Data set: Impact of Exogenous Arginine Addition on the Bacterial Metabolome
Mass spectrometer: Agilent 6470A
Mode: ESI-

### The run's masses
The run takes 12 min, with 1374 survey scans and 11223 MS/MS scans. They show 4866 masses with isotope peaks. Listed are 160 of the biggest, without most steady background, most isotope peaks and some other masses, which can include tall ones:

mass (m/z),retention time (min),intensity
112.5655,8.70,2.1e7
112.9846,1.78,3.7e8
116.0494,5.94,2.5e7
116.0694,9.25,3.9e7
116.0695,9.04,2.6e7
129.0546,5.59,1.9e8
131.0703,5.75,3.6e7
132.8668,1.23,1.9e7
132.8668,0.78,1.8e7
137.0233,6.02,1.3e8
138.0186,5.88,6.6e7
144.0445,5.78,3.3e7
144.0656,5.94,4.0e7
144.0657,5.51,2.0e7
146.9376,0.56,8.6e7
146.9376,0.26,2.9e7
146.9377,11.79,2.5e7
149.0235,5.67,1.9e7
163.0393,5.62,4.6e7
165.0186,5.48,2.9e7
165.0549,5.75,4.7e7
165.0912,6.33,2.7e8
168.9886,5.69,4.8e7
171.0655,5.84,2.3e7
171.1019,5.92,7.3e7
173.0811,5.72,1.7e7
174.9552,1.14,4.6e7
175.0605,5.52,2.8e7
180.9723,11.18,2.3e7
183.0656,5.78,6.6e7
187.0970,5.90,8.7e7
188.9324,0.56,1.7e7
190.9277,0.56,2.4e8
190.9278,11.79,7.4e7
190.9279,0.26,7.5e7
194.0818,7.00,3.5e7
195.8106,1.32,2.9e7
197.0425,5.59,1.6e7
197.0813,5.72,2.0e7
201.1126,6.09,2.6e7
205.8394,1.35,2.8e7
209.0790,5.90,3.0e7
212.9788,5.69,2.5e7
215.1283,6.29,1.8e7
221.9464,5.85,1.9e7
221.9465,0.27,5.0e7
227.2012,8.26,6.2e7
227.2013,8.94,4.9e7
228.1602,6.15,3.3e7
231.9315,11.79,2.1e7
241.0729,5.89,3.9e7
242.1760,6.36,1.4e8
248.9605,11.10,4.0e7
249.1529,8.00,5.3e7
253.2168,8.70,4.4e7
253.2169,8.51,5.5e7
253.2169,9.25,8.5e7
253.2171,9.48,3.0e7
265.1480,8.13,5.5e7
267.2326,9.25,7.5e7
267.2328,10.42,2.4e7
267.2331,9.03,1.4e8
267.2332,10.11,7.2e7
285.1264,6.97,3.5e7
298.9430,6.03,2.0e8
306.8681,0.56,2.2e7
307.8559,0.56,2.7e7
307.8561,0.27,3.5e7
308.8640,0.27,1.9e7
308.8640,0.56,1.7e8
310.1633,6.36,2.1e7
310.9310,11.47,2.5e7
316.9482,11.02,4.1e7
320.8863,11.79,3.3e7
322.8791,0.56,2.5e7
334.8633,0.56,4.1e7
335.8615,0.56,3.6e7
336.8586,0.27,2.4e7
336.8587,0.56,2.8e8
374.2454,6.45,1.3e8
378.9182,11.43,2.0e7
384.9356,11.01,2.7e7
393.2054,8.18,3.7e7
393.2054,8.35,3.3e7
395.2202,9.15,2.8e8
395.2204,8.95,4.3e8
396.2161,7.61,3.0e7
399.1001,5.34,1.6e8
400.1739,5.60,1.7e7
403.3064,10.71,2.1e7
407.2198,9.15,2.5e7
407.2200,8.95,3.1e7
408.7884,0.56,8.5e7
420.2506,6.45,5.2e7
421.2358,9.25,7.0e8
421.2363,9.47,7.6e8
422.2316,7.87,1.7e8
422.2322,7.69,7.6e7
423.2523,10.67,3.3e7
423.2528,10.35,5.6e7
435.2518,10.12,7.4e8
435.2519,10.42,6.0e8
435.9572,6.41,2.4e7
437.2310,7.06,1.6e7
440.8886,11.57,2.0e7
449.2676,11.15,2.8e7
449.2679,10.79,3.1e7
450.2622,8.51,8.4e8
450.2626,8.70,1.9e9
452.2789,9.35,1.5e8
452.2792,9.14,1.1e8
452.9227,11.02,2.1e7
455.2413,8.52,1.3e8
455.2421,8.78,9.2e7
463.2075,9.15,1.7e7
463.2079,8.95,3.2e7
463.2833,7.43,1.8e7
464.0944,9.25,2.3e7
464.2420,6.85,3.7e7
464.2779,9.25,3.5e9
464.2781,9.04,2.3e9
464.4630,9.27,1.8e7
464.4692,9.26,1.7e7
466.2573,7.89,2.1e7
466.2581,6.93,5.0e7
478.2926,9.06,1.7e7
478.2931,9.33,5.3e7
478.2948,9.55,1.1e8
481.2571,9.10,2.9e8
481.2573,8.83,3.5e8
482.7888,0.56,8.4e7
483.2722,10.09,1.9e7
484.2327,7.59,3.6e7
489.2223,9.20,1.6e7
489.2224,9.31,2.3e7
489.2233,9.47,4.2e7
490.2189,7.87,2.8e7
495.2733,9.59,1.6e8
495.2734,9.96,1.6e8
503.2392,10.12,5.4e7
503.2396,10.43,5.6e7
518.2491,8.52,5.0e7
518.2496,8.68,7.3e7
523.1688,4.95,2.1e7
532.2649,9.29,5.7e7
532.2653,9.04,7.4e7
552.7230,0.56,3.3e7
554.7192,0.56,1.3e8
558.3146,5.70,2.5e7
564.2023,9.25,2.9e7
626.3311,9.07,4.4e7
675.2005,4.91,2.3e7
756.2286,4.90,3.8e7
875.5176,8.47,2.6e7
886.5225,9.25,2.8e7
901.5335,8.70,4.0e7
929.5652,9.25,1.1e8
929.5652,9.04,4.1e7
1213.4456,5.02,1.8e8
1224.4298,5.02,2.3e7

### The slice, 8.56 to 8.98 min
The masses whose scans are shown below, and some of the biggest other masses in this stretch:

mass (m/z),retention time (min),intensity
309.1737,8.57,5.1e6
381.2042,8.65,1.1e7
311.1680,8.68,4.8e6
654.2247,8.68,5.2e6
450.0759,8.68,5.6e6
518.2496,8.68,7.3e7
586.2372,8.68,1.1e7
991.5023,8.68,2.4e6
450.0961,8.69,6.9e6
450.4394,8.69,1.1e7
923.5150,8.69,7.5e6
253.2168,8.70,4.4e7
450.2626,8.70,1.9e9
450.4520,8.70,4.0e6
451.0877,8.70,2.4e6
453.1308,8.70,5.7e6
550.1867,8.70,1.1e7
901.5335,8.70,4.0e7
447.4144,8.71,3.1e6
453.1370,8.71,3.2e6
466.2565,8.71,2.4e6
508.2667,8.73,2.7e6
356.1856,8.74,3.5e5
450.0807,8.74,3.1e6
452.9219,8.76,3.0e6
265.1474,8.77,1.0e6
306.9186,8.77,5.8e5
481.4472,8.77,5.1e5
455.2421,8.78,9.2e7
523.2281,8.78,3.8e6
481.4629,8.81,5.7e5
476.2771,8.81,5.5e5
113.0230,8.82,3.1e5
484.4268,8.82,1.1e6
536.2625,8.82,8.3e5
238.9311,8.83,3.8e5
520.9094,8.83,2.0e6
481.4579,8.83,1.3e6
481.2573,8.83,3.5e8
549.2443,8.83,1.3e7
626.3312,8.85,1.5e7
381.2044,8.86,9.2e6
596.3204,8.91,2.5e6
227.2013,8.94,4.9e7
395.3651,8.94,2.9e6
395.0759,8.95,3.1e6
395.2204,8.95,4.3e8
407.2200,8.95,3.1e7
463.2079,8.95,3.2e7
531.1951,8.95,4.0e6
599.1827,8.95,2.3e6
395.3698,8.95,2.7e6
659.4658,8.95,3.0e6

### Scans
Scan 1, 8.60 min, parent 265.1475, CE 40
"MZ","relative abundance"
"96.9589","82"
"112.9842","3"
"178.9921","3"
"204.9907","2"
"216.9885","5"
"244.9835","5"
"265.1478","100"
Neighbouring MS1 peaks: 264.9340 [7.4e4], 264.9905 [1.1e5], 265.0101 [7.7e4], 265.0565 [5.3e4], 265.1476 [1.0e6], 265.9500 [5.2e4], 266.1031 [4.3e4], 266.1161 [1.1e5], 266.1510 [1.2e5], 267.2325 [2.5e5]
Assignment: [M-H]- of C12H26O4S; probably Dodecyl sulfate, CCCCCCCCCCCCOS(=O)(=O)O or a near isomer. Likely class: Organic sulfuric acids and derivatives.
Peak formulas, by exact mass: 265.1478 C12H25O4S- (precursor); 96.9589 HO4S-

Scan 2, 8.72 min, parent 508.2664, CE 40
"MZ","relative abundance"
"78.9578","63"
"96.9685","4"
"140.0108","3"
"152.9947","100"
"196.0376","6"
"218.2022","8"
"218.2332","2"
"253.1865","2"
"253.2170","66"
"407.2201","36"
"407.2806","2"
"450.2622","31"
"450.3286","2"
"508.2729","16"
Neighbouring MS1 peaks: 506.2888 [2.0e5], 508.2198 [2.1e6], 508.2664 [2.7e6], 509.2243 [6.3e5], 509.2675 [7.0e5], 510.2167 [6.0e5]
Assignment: Probably LPS 17:1, C23H44NO9P, as [M-H]-.
Peak formulas, by exact mass: 253.2170 C16H29O2-; 152.9947 C3H6O5P-; 78.9578 O3P-

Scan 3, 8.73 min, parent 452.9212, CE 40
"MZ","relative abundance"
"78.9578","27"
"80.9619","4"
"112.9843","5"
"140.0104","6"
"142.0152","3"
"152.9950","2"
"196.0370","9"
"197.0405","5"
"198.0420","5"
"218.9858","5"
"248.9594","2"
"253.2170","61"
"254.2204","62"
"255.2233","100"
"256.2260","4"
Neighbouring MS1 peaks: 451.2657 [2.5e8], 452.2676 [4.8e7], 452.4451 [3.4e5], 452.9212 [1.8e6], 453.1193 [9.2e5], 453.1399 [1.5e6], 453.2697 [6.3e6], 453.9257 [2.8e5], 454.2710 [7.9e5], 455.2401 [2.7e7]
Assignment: Reads as inorganic or metal-containing ion. A better scan would help confirm this. The spectrum may be mixed.

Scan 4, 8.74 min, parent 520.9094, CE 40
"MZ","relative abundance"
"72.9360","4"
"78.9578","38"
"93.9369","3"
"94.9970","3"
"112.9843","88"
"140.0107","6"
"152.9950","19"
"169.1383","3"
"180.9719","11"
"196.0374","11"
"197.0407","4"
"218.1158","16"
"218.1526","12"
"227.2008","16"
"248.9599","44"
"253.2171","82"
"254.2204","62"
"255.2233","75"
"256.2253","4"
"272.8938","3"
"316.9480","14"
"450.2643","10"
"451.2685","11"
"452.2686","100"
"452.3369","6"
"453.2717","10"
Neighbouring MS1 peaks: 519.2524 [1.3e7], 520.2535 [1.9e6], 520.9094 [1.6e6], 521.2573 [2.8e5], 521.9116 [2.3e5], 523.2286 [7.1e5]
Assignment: Reads as inorganic or metal-containing ion. A better scan would help confirm this. The spectrum may be mixed.

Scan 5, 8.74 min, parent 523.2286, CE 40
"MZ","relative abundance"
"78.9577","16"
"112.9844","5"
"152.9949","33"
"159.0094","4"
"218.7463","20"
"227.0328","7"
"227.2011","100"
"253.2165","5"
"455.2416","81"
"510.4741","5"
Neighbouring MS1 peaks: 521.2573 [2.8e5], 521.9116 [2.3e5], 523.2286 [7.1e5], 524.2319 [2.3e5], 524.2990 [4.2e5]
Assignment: Tentatively the lipid LPG 14:0 (C20H41O9P, [M-H+HCOONa]-). Another ion of the same compound would help confirm this.
Peak formulas, by exact mass: 253.2165 C16H29O2-; 227.2011 C14H27O2-; 112.9844 C2H2NaO4-; 78.9577 O3P-

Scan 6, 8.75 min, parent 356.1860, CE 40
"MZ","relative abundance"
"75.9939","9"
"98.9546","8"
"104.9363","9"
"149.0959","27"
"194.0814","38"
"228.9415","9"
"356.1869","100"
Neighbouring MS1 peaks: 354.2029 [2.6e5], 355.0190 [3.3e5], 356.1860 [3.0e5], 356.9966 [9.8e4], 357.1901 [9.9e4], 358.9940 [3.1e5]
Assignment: Ion formula probably C21H26NO4-.
Peak formulas, by exact mass: 356.1869 C21H26NO4- (precursor); 194.0814 C10H12NO3-; 149.0959 C10H13O-

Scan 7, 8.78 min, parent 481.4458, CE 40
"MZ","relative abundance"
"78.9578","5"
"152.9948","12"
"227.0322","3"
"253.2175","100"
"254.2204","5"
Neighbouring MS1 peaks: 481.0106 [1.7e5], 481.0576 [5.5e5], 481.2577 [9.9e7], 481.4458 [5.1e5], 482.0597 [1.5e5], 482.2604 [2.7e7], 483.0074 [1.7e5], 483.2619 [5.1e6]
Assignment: Formula candidates: C28H57N4O2- 0.08. The spectrum may be mixed.

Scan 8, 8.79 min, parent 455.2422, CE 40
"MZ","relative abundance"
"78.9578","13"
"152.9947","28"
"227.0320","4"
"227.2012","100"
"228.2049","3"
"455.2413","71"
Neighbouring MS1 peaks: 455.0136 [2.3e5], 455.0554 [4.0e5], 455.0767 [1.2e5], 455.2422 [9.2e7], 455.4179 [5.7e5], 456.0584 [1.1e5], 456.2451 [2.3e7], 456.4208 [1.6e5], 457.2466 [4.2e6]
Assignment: Elutes with scan 5, and together they fit one molecule, C20H41O9P, as [M-H+HCOONa]- there and [M-H]- here. LPG 14:0, C20H41O9P, [M-H]-; lysophosphatidylglycerol by its class-specific fragments.
Peak formulas, by exact mass: 455.2413 C20H40O9P- (precursor); 227.2012 C14H27O2-; 152.9947 C3H6O5P-; 78.9578 O3P-

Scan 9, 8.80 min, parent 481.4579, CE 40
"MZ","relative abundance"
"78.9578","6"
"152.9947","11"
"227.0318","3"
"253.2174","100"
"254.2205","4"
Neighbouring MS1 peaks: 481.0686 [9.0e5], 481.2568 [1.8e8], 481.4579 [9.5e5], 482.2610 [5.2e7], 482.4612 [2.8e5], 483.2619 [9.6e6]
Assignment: Formula candidates: C31H61O3- 0.47. The spectrum may be mixed.

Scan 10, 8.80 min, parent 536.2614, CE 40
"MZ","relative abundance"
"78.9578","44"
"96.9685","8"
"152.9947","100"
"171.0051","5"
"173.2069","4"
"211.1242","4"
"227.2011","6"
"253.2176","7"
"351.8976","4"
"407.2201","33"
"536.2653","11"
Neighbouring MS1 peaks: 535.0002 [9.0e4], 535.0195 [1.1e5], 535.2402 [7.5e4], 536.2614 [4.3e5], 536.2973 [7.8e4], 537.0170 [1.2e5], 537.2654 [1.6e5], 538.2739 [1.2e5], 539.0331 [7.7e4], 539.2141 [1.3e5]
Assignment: Probably PS 18:1, C24H44NO10P, as [M-H]-.
Peak formulas, by exact mass: 536.2653 C24H43NO10P- (precursor); 253.2176 C16H29O2-; 227.2011 C14H27O2-; 171.0051 C3H8O6P-; 152.9947 C3H6O5P-; 96.9685 H2O4P-; 78.9578 O3P-

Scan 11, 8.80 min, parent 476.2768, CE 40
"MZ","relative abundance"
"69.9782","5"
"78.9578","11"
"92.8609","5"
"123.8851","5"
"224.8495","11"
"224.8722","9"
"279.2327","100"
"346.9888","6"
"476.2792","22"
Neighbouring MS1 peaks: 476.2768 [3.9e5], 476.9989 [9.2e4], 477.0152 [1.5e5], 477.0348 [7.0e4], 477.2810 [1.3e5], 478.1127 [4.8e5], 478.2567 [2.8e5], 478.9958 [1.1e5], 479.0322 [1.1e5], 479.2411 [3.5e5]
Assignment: Tentatively the lipid LPE 18:2 (C23H44NO7P, [M-H]-).
Peak formulas, by exact mass: 476.2792 C23H43NO7P- (precursor); 279.2327 C18H31O2-; 78.9578 O3P-

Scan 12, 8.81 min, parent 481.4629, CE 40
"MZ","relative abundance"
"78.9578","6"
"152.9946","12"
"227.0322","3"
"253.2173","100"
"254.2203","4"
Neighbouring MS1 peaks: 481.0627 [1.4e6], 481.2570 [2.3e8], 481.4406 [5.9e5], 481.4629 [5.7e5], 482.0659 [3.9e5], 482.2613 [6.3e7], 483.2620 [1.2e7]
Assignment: Formula candidates: C31H61O3- 0.65. Top candidate: [M-H]- of C31H62O3. The spectrum may be mixed.

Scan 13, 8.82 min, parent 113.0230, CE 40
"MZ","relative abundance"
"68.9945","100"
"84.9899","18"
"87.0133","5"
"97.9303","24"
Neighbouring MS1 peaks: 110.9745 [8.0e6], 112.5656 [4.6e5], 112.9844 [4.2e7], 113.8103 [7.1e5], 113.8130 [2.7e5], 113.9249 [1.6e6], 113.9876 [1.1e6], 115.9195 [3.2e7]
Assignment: Ion formula probably C5H5O3-. Possibly formed in the source. Some main peaks are unassigned, so the spectrum may be mixed. The spectrum may be mixed.

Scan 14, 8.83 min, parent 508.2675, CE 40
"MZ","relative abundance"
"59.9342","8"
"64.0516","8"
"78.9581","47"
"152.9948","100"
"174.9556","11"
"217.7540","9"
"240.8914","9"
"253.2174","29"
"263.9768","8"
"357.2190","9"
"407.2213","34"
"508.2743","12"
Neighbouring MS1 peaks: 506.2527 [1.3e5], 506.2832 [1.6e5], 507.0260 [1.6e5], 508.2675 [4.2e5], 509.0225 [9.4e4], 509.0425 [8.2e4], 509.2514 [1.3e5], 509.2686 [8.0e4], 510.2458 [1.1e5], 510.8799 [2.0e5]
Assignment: Probably LPS 17:1, C23H44NO9P, as [M-H]-.
Peak formulas, by exact mass: 357.2190 C19H34O4P-; 253.2174 C16H29O2-; 152.9948 C3H6O5P-; 78.9581 O3P-

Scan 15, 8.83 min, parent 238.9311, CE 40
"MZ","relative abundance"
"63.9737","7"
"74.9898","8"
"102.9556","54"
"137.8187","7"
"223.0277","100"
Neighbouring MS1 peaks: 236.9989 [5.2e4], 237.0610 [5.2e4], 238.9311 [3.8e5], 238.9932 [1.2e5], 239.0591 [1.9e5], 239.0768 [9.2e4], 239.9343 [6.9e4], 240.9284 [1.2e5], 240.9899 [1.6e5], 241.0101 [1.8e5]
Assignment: Reads as salt cluster ion (C3H3O6ClNa3-). A better scan would help confirm this. The spectrum may be mixed.

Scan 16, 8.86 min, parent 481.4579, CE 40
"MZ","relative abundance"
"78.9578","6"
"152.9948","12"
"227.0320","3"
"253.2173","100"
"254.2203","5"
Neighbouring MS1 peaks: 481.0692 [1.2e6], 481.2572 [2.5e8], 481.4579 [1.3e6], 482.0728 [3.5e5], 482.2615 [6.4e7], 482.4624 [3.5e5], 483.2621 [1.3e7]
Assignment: Formula candidates: C31H61O3- 0.42. The spectrum may be mixed.

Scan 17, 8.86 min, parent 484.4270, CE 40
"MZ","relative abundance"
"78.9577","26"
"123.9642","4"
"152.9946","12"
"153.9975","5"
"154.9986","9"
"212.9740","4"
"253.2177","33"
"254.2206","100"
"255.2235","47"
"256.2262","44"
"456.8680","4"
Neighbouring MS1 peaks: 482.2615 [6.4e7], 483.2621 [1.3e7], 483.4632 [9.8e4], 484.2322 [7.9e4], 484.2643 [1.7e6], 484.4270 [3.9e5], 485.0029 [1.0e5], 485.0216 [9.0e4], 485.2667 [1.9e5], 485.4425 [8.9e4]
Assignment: Formula candidates: C29H59NO2P- 0.09. The spectrum may be mixed.

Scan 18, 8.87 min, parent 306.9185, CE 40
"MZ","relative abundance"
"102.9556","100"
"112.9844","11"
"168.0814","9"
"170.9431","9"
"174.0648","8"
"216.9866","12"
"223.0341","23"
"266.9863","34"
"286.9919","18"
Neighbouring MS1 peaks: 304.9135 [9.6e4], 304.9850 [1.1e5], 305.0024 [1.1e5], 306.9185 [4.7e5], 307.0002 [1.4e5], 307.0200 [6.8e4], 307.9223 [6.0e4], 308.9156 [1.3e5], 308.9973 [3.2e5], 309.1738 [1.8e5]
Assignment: Reads as inorganic or metal-containing ion.

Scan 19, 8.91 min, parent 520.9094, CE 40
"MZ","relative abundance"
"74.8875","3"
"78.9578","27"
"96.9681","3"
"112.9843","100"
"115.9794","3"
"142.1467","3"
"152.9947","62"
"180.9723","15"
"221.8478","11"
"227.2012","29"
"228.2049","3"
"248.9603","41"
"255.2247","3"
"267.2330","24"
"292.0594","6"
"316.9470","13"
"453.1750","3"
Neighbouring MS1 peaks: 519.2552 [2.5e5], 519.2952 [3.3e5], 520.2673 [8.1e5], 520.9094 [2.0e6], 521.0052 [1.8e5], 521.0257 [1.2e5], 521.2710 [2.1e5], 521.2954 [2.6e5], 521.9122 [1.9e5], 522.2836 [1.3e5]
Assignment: Reads as inorganic or metal-containing ion.

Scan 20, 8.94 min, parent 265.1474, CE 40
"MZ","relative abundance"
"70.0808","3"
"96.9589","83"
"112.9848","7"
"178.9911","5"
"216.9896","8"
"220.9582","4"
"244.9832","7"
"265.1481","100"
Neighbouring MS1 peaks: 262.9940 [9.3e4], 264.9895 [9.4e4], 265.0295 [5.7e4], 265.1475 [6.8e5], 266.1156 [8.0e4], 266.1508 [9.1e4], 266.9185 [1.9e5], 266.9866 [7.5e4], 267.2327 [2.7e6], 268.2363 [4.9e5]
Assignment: [M-H]- of C12H26O4S; probably Dodecyl sulfate, CCCCCCCCCCCCOS(=O)(=O)O or a near isomer. Likely class: Organic sulfuric acids and derivatives.
Peak formulas, by exact mass: 265.1481 C12H25O4S- (precursor); 96.9589 HO4S-

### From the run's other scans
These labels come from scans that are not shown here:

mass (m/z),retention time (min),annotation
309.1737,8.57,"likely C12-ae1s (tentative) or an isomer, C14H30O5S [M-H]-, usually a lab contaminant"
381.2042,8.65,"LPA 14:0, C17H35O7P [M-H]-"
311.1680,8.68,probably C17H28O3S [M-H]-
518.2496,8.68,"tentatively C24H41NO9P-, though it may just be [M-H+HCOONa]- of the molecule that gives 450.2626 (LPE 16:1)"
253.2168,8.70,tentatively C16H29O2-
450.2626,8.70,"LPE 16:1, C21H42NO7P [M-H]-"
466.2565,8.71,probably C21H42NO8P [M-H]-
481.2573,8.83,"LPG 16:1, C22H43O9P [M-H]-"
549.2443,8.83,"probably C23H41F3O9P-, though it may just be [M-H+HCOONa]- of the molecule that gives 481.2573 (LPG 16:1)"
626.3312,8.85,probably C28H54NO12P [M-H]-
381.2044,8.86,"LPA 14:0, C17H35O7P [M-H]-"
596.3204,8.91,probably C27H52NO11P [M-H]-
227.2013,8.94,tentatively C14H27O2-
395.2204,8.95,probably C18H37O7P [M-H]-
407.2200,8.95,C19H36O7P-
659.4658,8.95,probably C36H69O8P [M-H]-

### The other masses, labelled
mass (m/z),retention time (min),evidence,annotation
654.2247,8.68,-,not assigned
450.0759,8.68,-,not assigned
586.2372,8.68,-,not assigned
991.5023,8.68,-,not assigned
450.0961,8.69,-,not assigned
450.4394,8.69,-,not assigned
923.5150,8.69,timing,probably [2M+Na-2H]- of the molecule that gives 450.2626 (LPE 16:1)
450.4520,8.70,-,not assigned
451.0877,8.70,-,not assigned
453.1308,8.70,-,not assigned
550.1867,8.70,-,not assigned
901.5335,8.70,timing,probably [2M-H]- of the molecule that gives 450.2626 (LPE 16:1)
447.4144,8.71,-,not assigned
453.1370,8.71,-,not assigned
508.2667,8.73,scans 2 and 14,"likely LPS 17:1, C23H44NO9P [M-H]-"
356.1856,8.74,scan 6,tentatively C21H26NO4-
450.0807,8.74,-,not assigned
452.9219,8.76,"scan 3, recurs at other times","probably an inorganic or metal-containing ion (perhaps background, or a peak's tail)"
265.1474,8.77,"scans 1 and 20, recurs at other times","likely Dodecyl sulfate or an isomer, C12H26O4S [M-H]-, usually a lab contaminant (perhaps background, or a peak's tail)"
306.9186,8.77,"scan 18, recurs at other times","probably an inorganic or metal-containing ion (perhaps background, or a peak's tail)"
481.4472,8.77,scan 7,not assigned
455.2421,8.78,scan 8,"LPG 14:0, C20H41O9P [M-H]-"
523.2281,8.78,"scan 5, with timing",probably [M-H+HCOONa]- of the molecule that gives 455.2421 (LPG 14:0)
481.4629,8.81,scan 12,not assigned
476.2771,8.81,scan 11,"tentatively LPE 18:2, C23H44NO7P [M-H]-"
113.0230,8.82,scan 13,tentatively C5H5O3- (the spectrum may be mixed)
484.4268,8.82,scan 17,not assigned
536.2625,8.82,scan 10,"likely PS 18:1, C24H44NO10P [M-H]-"
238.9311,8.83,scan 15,probably a salt cluster ion
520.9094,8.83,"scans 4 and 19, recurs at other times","probably an inorganic or metal-containing ion (perhaps background, or a peak's tail)"
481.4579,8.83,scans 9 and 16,not assigned
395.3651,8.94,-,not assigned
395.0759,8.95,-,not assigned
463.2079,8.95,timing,probably [M-H+HCOONa]- of the molecule that gives 395.2204 (C18H37O7P)
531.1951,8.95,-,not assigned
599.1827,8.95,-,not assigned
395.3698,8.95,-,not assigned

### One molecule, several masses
- At 8.70 min, 3 masses probably come from one molecule, LPE 16:1 (C21H42NO7P): 450.2626 [M-H]-, 901.5335 [2M-H]- and 923.5150 [2M+Na-2H]-.
- At 8.78 min, 2 masses probably come from one molecule, LPG 14:0 (C20H41O9P): 455.2421 [M-H]- and 523.2281 [M-H+HCOONa]-.
- At 8.95 min, 2 masses probably come from one molecule, C18H37O7P: 395.2204 [M-H]- and 463.2079 [M-H+HCOONa]-.